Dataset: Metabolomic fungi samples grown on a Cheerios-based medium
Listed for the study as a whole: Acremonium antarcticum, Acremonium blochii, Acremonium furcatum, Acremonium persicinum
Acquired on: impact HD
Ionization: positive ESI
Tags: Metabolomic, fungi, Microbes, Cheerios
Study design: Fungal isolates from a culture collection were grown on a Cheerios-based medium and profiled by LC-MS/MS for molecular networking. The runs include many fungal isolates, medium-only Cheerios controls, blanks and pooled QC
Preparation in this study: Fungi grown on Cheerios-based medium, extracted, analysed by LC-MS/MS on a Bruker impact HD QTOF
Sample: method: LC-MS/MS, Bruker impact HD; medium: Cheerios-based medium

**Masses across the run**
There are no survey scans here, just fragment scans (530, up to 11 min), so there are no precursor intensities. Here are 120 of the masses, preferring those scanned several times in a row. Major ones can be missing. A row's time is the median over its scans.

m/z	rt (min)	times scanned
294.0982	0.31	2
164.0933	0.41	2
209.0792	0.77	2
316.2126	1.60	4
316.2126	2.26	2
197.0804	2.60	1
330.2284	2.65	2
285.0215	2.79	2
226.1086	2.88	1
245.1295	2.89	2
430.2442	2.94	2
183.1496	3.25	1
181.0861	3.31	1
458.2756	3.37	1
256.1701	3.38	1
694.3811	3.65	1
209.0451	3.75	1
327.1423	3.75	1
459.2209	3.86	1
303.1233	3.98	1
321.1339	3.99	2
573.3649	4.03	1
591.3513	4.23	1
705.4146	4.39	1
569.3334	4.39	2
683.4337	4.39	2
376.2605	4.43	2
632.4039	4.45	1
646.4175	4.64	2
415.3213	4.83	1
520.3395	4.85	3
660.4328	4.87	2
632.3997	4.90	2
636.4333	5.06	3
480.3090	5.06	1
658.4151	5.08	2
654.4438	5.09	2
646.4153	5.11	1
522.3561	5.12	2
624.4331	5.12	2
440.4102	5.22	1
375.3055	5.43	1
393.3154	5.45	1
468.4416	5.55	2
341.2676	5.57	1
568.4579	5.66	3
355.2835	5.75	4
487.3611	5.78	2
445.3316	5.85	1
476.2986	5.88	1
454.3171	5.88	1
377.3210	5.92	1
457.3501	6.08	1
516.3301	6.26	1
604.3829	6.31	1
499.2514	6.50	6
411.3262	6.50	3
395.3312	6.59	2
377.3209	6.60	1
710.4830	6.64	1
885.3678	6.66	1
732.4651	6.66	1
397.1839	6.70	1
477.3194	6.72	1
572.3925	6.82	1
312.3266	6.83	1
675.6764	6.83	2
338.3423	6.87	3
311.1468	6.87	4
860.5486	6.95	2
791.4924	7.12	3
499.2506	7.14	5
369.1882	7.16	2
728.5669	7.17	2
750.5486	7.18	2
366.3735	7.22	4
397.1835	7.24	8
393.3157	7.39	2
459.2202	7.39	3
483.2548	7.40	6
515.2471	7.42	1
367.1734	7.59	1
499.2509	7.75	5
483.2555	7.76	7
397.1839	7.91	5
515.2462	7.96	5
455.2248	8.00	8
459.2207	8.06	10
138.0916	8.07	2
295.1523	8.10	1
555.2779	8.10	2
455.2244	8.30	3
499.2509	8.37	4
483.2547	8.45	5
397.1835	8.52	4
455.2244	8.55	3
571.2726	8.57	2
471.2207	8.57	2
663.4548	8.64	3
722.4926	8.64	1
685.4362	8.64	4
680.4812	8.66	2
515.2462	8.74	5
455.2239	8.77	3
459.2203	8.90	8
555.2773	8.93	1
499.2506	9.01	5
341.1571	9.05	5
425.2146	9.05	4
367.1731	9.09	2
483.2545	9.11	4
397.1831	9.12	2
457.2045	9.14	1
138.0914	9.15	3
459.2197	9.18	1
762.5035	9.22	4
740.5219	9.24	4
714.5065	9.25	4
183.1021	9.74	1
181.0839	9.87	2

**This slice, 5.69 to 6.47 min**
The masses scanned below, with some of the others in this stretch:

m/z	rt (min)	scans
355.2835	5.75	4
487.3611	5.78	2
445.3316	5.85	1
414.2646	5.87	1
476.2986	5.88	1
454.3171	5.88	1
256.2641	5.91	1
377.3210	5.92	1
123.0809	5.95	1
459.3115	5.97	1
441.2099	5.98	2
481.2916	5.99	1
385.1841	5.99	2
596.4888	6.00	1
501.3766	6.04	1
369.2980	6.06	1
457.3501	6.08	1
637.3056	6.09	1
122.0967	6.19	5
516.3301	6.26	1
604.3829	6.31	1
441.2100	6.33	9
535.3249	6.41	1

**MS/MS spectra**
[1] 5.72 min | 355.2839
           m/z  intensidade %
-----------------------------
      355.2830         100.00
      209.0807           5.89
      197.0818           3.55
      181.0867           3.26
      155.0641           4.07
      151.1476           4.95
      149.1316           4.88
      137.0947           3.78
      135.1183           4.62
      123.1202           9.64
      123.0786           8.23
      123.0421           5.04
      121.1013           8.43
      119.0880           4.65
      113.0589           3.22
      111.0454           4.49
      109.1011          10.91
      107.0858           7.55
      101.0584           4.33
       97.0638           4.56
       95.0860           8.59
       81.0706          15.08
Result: Ion formula probably C21H39O4+. This scan alone may not settle the call.

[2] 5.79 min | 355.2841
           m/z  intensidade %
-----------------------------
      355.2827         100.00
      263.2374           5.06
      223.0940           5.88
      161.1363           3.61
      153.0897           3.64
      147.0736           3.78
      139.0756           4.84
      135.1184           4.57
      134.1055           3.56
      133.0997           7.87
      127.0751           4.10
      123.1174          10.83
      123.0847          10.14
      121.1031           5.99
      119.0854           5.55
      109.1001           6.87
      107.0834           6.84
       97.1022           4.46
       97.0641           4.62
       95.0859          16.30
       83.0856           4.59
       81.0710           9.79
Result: Likely formula C21H38O4 ([M+H]+, ion C21H39O4+).

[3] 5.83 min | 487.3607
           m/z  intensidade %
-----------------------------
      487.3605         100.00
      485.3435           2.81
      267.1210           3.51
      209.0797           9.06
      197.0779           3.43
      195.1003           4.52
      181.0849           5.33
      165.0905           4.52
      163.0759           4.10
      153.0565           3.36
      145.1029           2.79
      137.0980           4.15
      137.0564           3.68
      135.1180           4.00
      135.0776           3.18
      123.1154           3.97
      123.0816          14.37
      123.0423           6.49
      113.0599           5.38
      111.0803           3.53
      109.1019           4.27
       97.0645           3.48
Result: Fragments with one fitting formula: 135.1180 C10H15+, 109.1019 C8H13+. No formula scored well. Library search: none.

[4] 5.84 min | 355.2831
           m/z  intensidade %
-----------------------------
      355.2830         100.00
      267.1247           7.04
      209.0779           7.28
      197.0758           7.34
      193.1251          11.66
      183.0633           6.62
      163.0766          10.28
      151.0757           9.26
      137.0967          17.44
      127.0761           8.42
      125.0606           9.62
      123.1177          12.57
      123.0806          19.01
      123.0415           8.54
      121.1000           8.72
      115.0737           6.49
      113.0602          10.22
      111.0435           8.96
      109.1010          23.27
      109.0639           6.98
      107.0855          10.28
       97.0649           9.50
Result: Likely formula C21H38O4 ([M+H]+, ion C21H39O4+). This scan alone may not settle the call. Estimated probability 0.76.
Peak assignments:
  355.2830: precursor
  163.0766: C10H11O2+
  151.0757: C9H11O2+
  137.0967: C9H13O+
  127.0761: C7H11O2+
  125.0606: C7H9O2+
  123.1177: C9H15+
  113.0602: C6H9O2+
  111.0435: C6H7O2+
  109.1010: C8H13+
  109.0639: C7H9O+
  107.0855: C8H11+
  97.0649: C6H9O+

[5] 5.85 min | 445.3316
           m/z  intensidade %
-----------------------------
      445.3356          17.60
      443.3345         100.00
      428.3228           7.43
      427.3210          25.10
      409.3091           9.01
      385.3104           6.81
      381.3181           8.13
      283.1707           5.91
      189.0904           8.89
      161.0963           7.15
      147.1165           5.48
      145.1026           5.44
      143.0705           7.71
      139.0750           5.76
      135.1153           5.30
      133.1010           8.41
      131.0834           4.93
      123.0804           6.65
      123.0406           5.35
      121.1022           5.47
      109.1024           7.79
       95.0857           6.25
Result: Likely formula C28H44O4 ([M+H]+, ion C28H45O4+). Some main peaks are unassigned, so the spectrum may be mixed.

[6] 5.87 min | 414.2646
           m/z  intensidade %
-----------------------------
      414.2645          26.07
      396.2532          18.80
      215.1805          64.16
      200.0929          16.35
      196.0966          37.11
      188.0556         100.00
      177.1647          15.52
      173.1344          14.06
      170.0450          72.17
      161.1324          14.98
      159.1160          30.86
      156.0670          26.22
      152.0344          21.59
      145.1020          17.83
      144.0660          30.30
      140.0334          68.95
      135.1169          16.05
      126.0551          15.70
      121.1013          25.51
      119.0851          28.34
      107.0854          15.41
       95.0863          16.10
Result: Likely formula C25H35NO4 ([M+H]+, ion C25H36NO4+). Estimated probability 0.98.
Candidates for C25H35NO4 [M+H]+, with the chance of each:
  Phomasetin, CC=CC=CC1C(C)=CC2CC(C)CCC2C1(C)C(O)=C1C(=O)C(CO)N(C)C1=O: 0.48
  Coniosetin, CC=CC=CC1C(C)=CC2CC(C)CCC2C1(C)C(O)=C1C(=O)C(C(C)O)N=C1O: 0.16
  none of these: 0.36
Peak assignments:
  414.2645: precursor
  396.2532: C25H34NO3+ loss of H2O
  215.1805: C16H23+
  200.0929: C9H14NO4+
  196.0966: C10H14NO3+
  177.1647: C13H21+
  170.0450: C7H8NO4+
  161.1324: C12H17+
  152.0344: C7H6NO3+
  145.1020: C11H13+
  144.0660: C6H10NO3+
  140.0334: C6H6NO3+
  135.1169: C10H15+
  126.0551: C6H8NO2+
  121.1013: C9H13+
  119.0851: C9H11+
  107.0854: C8H11+
  95.0863: C7H11+

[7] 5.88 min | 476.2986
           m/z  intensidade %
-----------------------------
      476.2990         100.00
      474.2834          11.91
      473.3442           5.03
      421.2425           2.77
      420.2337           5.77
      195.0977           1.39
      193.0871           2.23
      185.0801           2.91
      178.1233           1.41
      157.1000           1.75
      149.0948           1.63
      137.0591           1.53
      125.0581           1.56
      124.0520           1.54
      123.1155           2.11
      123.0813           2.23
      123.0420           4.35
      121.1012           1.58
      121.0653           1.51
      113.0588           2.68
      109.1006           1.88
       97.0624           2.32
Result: Ion formula probably C25H43NNaO6+. Estimated probability 0.55.
Peak assignments:
  476.2990: precursor
  421.2425: C21H36NNaO6+•
  420.2337: C21H35NNaO6+ loss of C4H8
  193.0871: C11H13O3+
  185.0801: C9H13O4+
  178.1233: C11H16NO+
  149.0948: C8H14NaO+
  125.0581: C5H10NaO2+
  124.0520: C7H8O2+•
  121.1012: C9H13+
  121.0653: C8H9O+
  109.1006: C8H13+
  97.0624: C4H10NaO+

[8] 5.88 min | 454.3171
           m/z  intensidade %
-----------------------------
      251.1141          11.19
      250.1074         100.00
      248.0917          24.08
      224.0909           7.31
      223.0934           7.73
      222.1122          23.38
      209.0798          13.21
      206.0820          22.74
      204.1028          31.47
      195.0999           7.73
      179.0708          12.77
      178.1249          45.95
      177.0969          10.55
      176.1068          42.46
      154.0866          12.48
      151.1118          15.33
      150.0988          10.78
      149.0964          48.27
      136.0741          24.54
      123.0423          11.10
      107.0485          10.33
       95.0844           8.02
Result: Ion formula probably C25H44NO6+. This ion alone may not settle the call. Estimated probability 0.69.
Peak assignments:
  251.1141: C13H17NO4+•
  248.0917: C13H14NO4+
  224.0909: C11H14NO4+
  222.1122: C12H16NO3+
  206.0820: C11H12NO3+
  204.1028: C12H14NO2+
  179.0708: C10H11O3+
  176.1068: C11H14NO+
  154.0866: C8H12NO2+
  151.1118: C10H15O+
  149.0964: C10H13O+
  107.0485: C7H7O+

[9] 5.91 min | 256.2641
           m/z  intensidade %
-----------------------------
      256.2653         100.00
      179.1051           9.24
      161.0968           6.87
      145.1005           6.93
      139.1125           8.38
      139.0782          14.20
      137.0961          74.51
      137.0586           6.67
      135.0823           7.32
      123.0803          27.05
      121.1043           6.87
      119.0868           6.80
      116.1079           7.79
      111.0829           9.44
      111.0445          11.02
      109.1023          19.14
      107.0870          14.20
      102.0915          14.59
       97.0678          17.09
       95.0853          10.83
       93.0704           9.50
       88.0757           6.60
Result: Likely formula C16H33NO ([M+H]+, ion C16H34NO+).

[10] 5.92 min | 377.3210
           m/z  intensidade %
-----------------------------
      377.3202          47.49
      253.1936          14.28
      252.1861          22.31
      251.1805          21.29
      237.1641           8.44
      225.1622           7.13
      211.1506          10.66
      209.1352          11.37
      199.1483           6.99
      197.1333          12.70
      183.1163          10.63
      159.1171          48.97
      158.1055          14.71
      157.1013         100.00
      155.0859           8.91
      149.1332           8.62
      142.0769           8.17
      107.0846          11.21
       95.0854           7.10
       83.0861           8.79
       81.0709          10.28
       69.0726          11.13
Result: Ion formula probably C28H41+. Estimated probability 0.75.
Peak assignments:
  377.3202: precursor
  252.1861: C19H24+•
  251.1805: C19H23+
  237.1641: C18H21+
  199.1483: C15H19+
  197.1333: C15H17+
  183.1163: C14H15+
  159.1171: C12H15+
  157.1013: C12H13+
  155.0859: C12H11+
  149.1332: C11H17+
  95.0854: C7H11+
  83.0861: C6H11+
  81.0709: C6H9+

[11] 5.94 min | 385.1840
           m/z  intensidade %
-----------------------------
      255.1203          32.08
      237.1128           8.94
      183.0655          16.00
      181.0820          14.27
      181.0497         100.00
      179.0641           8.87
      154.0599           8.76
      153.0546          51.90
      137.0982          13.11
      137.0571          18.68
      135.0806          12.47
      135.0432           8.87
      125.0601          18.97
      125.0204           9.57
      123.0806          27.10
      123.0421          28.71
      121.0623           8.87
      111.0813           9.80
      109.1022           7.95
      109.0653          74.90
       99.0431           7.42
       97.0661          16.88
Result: Ion formula probably C19H29O8+. This scan alone may not settle the call. Estimated probability 0.57.
Peak assignments:
  183.0655: C9H11O4+
  181.0497: C9H9O4+
  153.0546: C8H9O3+
  135.0806: C9H11O+
  125.0601: C7H9O2+
  111.0813: C7H11O+
  109.1022: C8H13+
  109.0653: C7H9O+

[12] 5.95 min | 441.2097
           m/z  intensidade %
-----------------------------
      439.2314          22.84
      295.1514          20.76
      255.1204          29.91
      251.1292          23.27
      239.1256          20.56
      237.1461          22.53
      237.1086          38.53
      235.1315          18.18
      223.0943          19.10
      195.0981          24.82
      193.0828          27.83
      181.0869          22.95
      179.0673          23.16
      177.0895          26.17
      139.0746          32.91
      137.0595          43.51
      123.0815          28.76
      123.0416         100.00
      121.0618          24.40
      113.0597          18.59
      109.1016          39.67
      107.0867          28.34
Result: Precursor loses C6H10O4 to 295.1514. Fragments with one fitting formula: 109.1016 C8H13+, 107.0867 C8H11+. No formula scored well. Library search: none.

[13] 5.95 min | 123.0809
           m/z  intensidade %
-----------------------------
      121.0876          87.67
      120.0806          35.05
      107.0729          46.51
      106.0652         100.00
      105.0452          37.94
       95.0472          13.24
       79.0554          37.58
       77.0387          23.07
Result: Precursor loses C2H6O to 77.0387. Fragments with one fitting formula: 79.0554 C6H7+, 77.0387 C6H5+. No formula scored well. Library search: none.

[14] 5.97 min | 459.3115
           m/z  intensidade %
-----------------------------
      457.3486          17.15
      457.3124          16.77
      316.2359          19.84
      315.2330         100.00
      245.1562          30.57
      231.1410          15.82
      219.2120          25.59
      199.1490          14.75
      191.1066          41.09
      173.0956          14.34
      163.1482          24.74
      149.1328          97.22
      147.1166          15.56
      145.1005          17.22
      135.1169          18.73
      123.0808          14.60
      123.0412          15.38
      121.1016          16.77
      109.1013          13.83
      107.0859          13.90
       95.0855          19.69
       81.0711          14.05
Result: Likely formula C28H42O5 ([M+H]+, ion C28H43O5+). Estimated probability 0.82.
Candidates for C28H42O5 [M+H]+, with the chance of each:
  Chaxine B, CC(C)C(C)C=CC(C)C1CCC2C(=CC(=O)OC3(C)CCC(O)CC3=O)C(=O)CCC21C: 0.19
  none of these: 0.81
Peak assignments:
  315.2330: C21H31O2+
  219.2120: C16H27+
  199.1490: C15H19+
  191.1066: C12H15O2+
  173.0956: C12H13O+
  163.1482: C12H19+
  149.1328: C11H17+
  147.1166: C11H15+
  145.1005: C11H13+
  135.1169: C10H15+
  121.1016: C9H13+
  109.1013: C8H13+
  107.0859: C8H11+
  95.0855: C7H11+
  81.0711: C6H9+

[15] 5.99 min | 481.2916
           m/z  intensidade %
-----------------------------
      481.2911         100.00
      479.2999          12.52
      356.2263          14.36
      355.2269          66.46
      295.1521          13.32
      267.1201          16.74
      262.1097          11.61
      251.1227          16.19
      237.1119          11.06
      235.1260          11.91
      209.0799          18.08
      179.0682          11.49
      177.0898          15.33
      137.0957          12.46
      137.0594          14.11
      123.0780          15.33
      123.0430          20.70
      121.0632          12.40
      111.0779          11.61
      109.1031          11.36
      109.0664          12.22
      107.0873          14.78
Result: Comes out with scan 14, and together they fit one molecule, C28H42O5, as [M+H]+ there and [M+Na]+ here. The ion is then C28H42NaO5+.
Candidates for C28H42O5 [M+Na]+, with the chance of each:
  Chaxine B, CC(C)C(C)C=CC(C)C1CCC2C(=CC(=O)OC3(C)CCC(O)CC3=O)C(=O)CCC21C: 0.26
  none of these: 0.74
Peak assignments:
  481.2911: precursor
  295.1521: C14H24NaO5+
  267.1201: C12H20NaO5+
  179.0682: C8H12NaO3+
  177.0898: C9H14NaO2+
  137.0957: C9H13O+
  121.0632: C6H10NaO+
  111.0779: C5H12NaO+

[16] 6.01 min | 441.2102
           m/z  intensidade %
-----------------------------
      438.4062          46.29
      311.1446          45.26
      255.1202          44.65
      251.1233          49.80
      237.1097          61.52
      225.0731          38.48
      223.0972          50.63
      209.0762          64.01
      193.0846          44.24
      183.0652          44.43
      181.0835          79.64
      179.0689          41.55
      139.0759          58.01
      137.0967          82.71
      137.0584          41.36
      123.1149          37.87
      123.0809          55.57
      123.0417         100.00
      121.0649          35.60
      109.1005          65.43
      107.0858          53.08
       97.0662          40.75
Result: Likely formula C20H34O9 ([M+Na]+, ion C20H34NaO9+). This scan alone may not settle the call. Estimated probability 0.75.
Peak assignments:
  255.1202: C11H20NaO5+
  225.0731: C9H14NaO5+
  223.0972: C12H15O4+
  193.0846: C9H14NaO3+
  183.0652: C9H11O4+
  181.0835: C8H14NaO3+
  179.0689: C8H12NaO3+
  139.0759: C8H11O2+
  137.0967: C9H13O+
  121.0649: C8H9O+
  109.1005: C8H13+
  107.0858: C8H11+

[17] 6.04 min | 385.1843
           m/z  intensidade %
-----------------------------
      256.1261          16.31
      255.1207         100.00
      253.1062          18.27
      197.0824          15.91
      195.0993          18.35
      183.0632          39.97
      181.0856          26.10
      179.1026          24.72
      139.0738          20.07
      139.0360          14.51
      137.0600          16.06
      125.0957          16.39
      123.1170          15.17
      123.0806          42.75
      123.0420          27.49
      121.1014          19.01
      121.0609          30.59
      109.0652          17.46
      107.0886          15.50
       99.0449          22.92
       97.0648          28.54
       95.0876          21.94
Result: Ion formula probably C19H29O8+. This scan alone may not settle the call.

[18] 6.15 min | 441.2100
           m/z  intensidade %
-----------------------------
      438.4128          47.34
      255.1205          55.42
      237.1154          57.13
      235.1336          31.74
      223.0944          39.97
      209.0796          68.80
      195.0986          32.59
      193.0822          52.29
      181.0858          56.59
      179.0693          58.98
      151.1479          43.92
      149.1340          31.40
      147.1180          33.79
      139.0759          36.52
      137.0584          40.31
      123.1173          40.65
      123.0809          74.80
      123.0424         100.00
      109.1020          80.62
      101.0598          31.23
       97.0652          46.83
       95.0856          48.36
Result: Likely formula C20H34O9 ([M+Na]+, ion C20H34NaO9+). This scan alone may not settle the call. Estimated probability 0.79.
Peak assignments:
  255.1205: C11H20NaO5+
  235.1336: C14H19O3+
  223.0944: C10H16NaO4+
  195.0986: C9H16NaO3+
  181.0858: C10H13O3+
  179.0693: C8H12NaO3+
  151.1479: C11H19+
  147.1180: C11H15+
  139.0759: C8H11O2+
  123.1173: C9H15+
  109.1020: C8H13+
  101.0598: C5H9O2+
  97.0652: C6H9O+
  95.0856: C7H11+

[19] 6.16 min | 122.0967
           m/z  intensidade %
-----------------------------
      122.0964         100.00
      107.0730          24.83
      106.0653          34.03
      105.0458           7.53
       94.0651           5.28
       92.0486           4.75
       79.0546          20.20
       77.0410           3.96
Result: Likely formula C8H11N ([M+H]+, ion C8H12N+). Estimated probability 0.87.
Candidates for C8H11N [M+H]+, with the chance of each:
  2,4,6-Trimethylpyridine, Cc1cc(C)nc(C)c1: 0.21
  3,5-Xylidine, Cc1cc(C)cc(N)c1: 0.04
  2,3-Xylidine, Cc1cccc(N)c1C: 0.03
  2,4-Dimethylaniline, Cc1ccc(N)c(C)c1: 0.03
  none of these: 0.69
Peak assignments:
  122.0964: precursor
  107.0730: C7H9N+•
  106.0653: C7H8N+ loss of CH4
  94.0651: C6H8N+ loss of C2H4
  92.0486: C6H6N+ loss of C2H6
  79.0546: C6H7+ loss of C2H5N

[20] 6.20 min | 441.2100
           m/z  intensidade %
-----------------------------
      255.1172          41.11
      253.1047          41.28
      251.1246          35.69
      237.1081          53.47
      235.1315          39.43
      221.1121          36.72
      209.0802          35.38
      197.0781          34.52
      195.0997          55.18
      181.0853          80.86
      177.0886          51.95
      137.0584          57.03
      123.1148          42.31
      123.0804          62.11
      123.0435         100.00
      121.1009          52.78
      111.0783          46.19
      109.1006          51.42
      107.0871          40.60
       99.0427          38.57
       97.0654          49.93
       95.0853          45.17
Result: Likely formula C20H34O9 ([M+Na]+, ion C20H34NaO9+). This scan alone may not settle the call. Estimated probability 0.80.
Peak assignments:
  253.1047: C11H18NaO5+
  251.1246: C12H20NaO4+
  235.1315: C12H20NaO3+
  197.0781: C8H14NaO4+
  195.0997: C9H16NaO3+
  181.0853: C10H13O3+
  177.0886: C9H14NaO2+
  121.1009: C9H13+
  111.0783: C5H12NaO+
  109.1006: C8H13+
  99.0427: C3H8NaO2+
  97.0654: C6H9O+
  95.0853: C7H11+

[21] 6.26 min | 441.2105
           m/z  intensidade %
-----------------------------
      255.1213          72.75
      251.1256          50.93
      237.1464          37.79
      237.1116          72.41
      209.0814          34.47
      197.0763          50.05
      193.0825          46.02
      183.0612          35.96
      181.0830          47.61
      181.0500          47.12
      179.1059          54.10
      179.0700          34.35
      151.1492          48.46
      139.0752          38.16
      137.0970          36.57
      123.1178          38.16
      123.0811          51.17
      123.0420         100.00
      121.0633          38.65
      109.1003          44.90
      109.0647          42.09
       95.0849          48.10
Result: Likely formula C20H34O9 ([M+Na]+, ion C20H34NaO9+). This scan alone may not settle the call. Estimated probability 0.80.
Peak assignments:
  255.1213: C11H20NaO5+
  251.1256: C12H20NaO4+
  237.1464: C12H22NaO3+
  181.0830: C8H14NaO3+
  181.0500: C9H9O4+
  179.1059: C11H15O2+
  179.0700: C10H11O3+
  151.1492: C11H19+
  139.0752: C8H11O2+
  137.0970: C9H13O+
  123.1178: C9H15+
  121.0633: C6H10NaO+
  109.0647: C7H9O+
  95.0849: C7H11+

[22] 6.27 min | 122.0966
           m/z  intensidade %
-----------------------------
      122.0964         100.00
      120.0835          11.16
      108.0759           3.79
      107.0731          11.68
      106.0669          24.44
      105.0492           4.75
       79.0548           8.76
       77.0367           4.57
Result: Ion formula C8H12N+; adduct and structure open. This scan alone may not settle the call.

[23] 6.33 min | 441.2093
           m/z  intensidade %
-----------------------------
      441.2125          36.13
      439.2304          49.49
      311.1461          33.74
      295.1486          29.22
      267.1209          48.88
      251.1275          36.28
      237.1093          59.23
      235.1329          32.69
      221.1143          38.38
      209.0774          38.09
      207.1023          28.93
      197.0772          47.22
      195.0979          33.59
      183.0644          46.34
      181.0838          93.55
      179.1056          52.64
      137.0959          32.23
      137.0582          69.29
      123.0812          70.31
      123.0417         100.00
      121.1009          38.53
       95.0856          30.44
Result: Likely formula C20H34O9 ([M+Na]+, ion C20H34NaO9+). This scan alone may not settle the call. Estimated probability 0.80.
Peak assignments:
  441.2125: precursor
  311.1461: C14H24NaO6+
  267.1209: C12H20NaO5+
  235.1329: C14H19O3+
  221.1143: C11H18NaO3+
  207.1023: C12H15O3+
  183.0644: C9H11O4+
  181.0838: C8H14NaO3+
  179.1056: C9H16NaO2+
  137.0959: C9H13O+
  121.1009: C9H13+
  95.0856: C7H11+

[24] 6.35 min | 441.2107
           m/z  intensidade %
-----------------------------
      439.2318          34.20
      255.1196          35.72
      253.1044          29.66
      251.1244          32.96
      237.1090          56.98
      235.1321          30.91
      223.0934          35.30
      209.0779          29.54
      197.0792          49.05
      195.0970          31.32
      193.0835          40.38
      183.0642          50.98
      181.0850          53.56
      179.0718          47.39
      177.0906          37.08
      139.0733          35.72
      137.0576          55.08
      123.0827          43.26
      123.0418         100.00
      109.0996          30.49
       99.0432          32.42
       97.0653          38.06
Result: Likely formula C20H34O9 ([M+Na]+, ion C20H34NaO9+). This scan alone may not settle the call. Estimated probability 0.80.
Peak assignments:
  255.1196: C11H20NaO5+
  253.1044: C11H18NaO5+
  251.1244: C12H20NaO4+
  223.0934: C10H16NaO4+
  197.0792: C8H14NaO4+
  193.0835: C9H14NaO3+
  183.0642: C7H12NaO4+
  181.0850: C8H14NaO3+
  179.0718: C10H11O3+
  177.0906: C11H13O2+
  139.0733: C6H12NaO2+
  99.0432: C5H7O2+
  97.0653: C6H9O+

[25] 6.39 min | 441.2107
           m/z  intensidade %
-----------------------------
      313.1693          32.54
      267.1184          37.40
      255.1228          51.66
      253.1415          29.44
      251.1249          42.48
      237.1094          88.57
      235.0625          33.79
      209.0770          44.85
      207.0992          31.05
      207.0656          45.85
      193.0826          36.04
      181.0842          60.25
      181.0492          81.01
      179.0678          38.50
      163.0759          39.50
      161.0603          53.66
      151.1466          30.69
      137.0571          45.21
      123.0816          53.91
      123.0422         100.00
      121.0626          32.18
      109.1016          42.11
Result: Likely formula C20H34O9 ([M+Na]+, ion C20H34NaO9+). This scan alone may not settle the call. Estimated probability 0.76.
Peak assignments:
  255.1228: C13H19O5+
  253.1415: C12H22NaO4+
  251.1249: C12H20NaO4+
  207.0992: C10H16NaO3+
  207.0656: C11H11O4+
  193.0826: C9H14NaO3+
  181.0842: C8H14NaO3+
  181.0492: C9H9O4+
  179.0678: C8H12NaO3+
  163.0759: C10H11O2+
  161.0603: C10H9O2+
  121.0626: C6H10NaO+
  109.1016: C8H13+

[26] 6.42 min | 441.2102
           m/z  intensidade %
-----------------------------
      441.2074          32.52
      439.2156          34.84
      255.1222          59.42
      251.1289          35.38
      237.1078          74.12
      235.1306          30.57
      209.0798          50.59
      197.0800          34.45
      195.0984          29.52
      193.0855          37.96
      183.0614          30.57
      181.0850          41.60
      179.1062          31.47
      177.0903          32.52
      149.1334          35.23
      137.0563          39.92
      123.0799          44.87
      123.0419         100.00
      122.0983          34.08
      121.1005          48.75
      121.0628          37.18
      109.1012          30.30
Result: Likely formula C20H34O9 ([M+Na]+, ion C20H34NaO9+). This scan alone may not settle the call. Estimated probability 0.78.
Peak assignments:
  441.2074: precursor
  251.1289: C14H19O4+
  235.1306: C12H20NaO3+
  195.0984: C9H16NaO3+
  193.0855: C11H13O3+
  181.0850: C8H14NaO3+
  179.1062: C11H15O2+
  177.0903: C11H13O2+
  149.1334: C11H17+
  121.1005: C9H13+
  121.0628: C6H10NaO+
  109.1012: C8H13+

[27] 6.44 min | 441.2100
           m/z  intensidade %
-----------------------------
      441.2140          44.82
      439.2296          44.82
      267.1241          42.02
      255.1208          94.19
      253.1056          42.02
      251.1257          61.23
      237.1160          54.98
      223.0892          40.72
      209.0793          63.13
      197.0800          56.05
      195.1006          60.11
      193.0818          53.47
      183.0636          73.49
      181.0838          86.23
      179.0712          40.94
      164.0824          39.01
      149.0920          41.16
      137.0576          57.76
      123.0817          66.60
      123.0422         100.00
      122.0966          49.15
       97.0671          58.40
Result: Likely formula C20H34O9 ([M+Na]+, ion C20H34NaO9+). This scan alone may not settle the call. Estimated probability 0.81.
Peak assignments:
  441.2140: precursor
  267.1241: C14H19O5+
  255.1208: C11H20NaO5+
  253.1056: C11H18NaO5+
  251.1257: C12H20NaO4+
  195.1006: C9H16NaO3+
  183.0636: C7H12NaO4+
  181.0838: C8H14NaO3+
  179.0712: C10H11O3+
  164.0824: C10H12O2+•

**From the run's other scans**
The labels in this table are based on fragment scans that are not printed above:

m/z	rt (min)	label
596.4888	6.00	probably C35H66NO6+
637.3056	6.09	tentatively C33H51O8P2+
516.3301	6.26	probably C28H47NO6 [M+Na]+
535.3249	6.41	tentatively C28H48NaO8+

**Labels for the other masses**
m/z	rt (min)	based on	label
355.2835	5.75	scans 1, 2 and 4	probably C21H38O4 [M+H]+
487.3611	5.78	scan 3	unknown
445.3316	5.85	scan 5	probably C28H44O4 [M+H]+ (the spectrum may be mixed)
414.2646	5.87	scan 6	probably C25H35NO4 [M+H]+
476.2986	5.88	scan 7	tentatively C25H43NNaO6+
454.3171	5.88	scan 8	tentatively C25H44NO6+
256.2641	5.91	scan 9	probably C16H33NO [M+H]+
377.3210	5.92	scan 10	tentatively C28H41+
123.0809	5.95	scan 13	unknown
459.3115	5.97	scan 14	probably C28H42O5 [M+H]+
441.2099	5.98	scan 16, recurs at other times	probably C20H34O9 [M+Na]+ (perhaps background, or a peak's tail)
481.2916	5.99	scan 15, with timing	probably [M+Na]+ of the molecule that gives 459.3115 (C28H42O5)
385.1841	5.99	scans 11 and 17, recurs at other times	tentatively C19H29O8+ (perhaps background, or a peak's tail)
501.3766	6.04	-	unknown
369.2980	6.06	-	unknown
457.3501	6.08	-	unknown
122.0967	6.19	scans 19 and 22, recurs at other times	probably C8H11N [M+H]+ (perhaps background, or a peak's tail)
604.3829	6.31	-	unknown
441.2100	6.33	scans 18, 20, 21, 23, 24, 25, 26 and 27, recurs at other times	probably C20H34O9 [M+Na]+ (perhaps background, or a peak's tail)

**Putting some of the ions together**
- At 5.97 min, 2 masses probably come from one molecule, C28H42O5: 459.3115 [M+H]+ and 481.2916 [M+Na]+.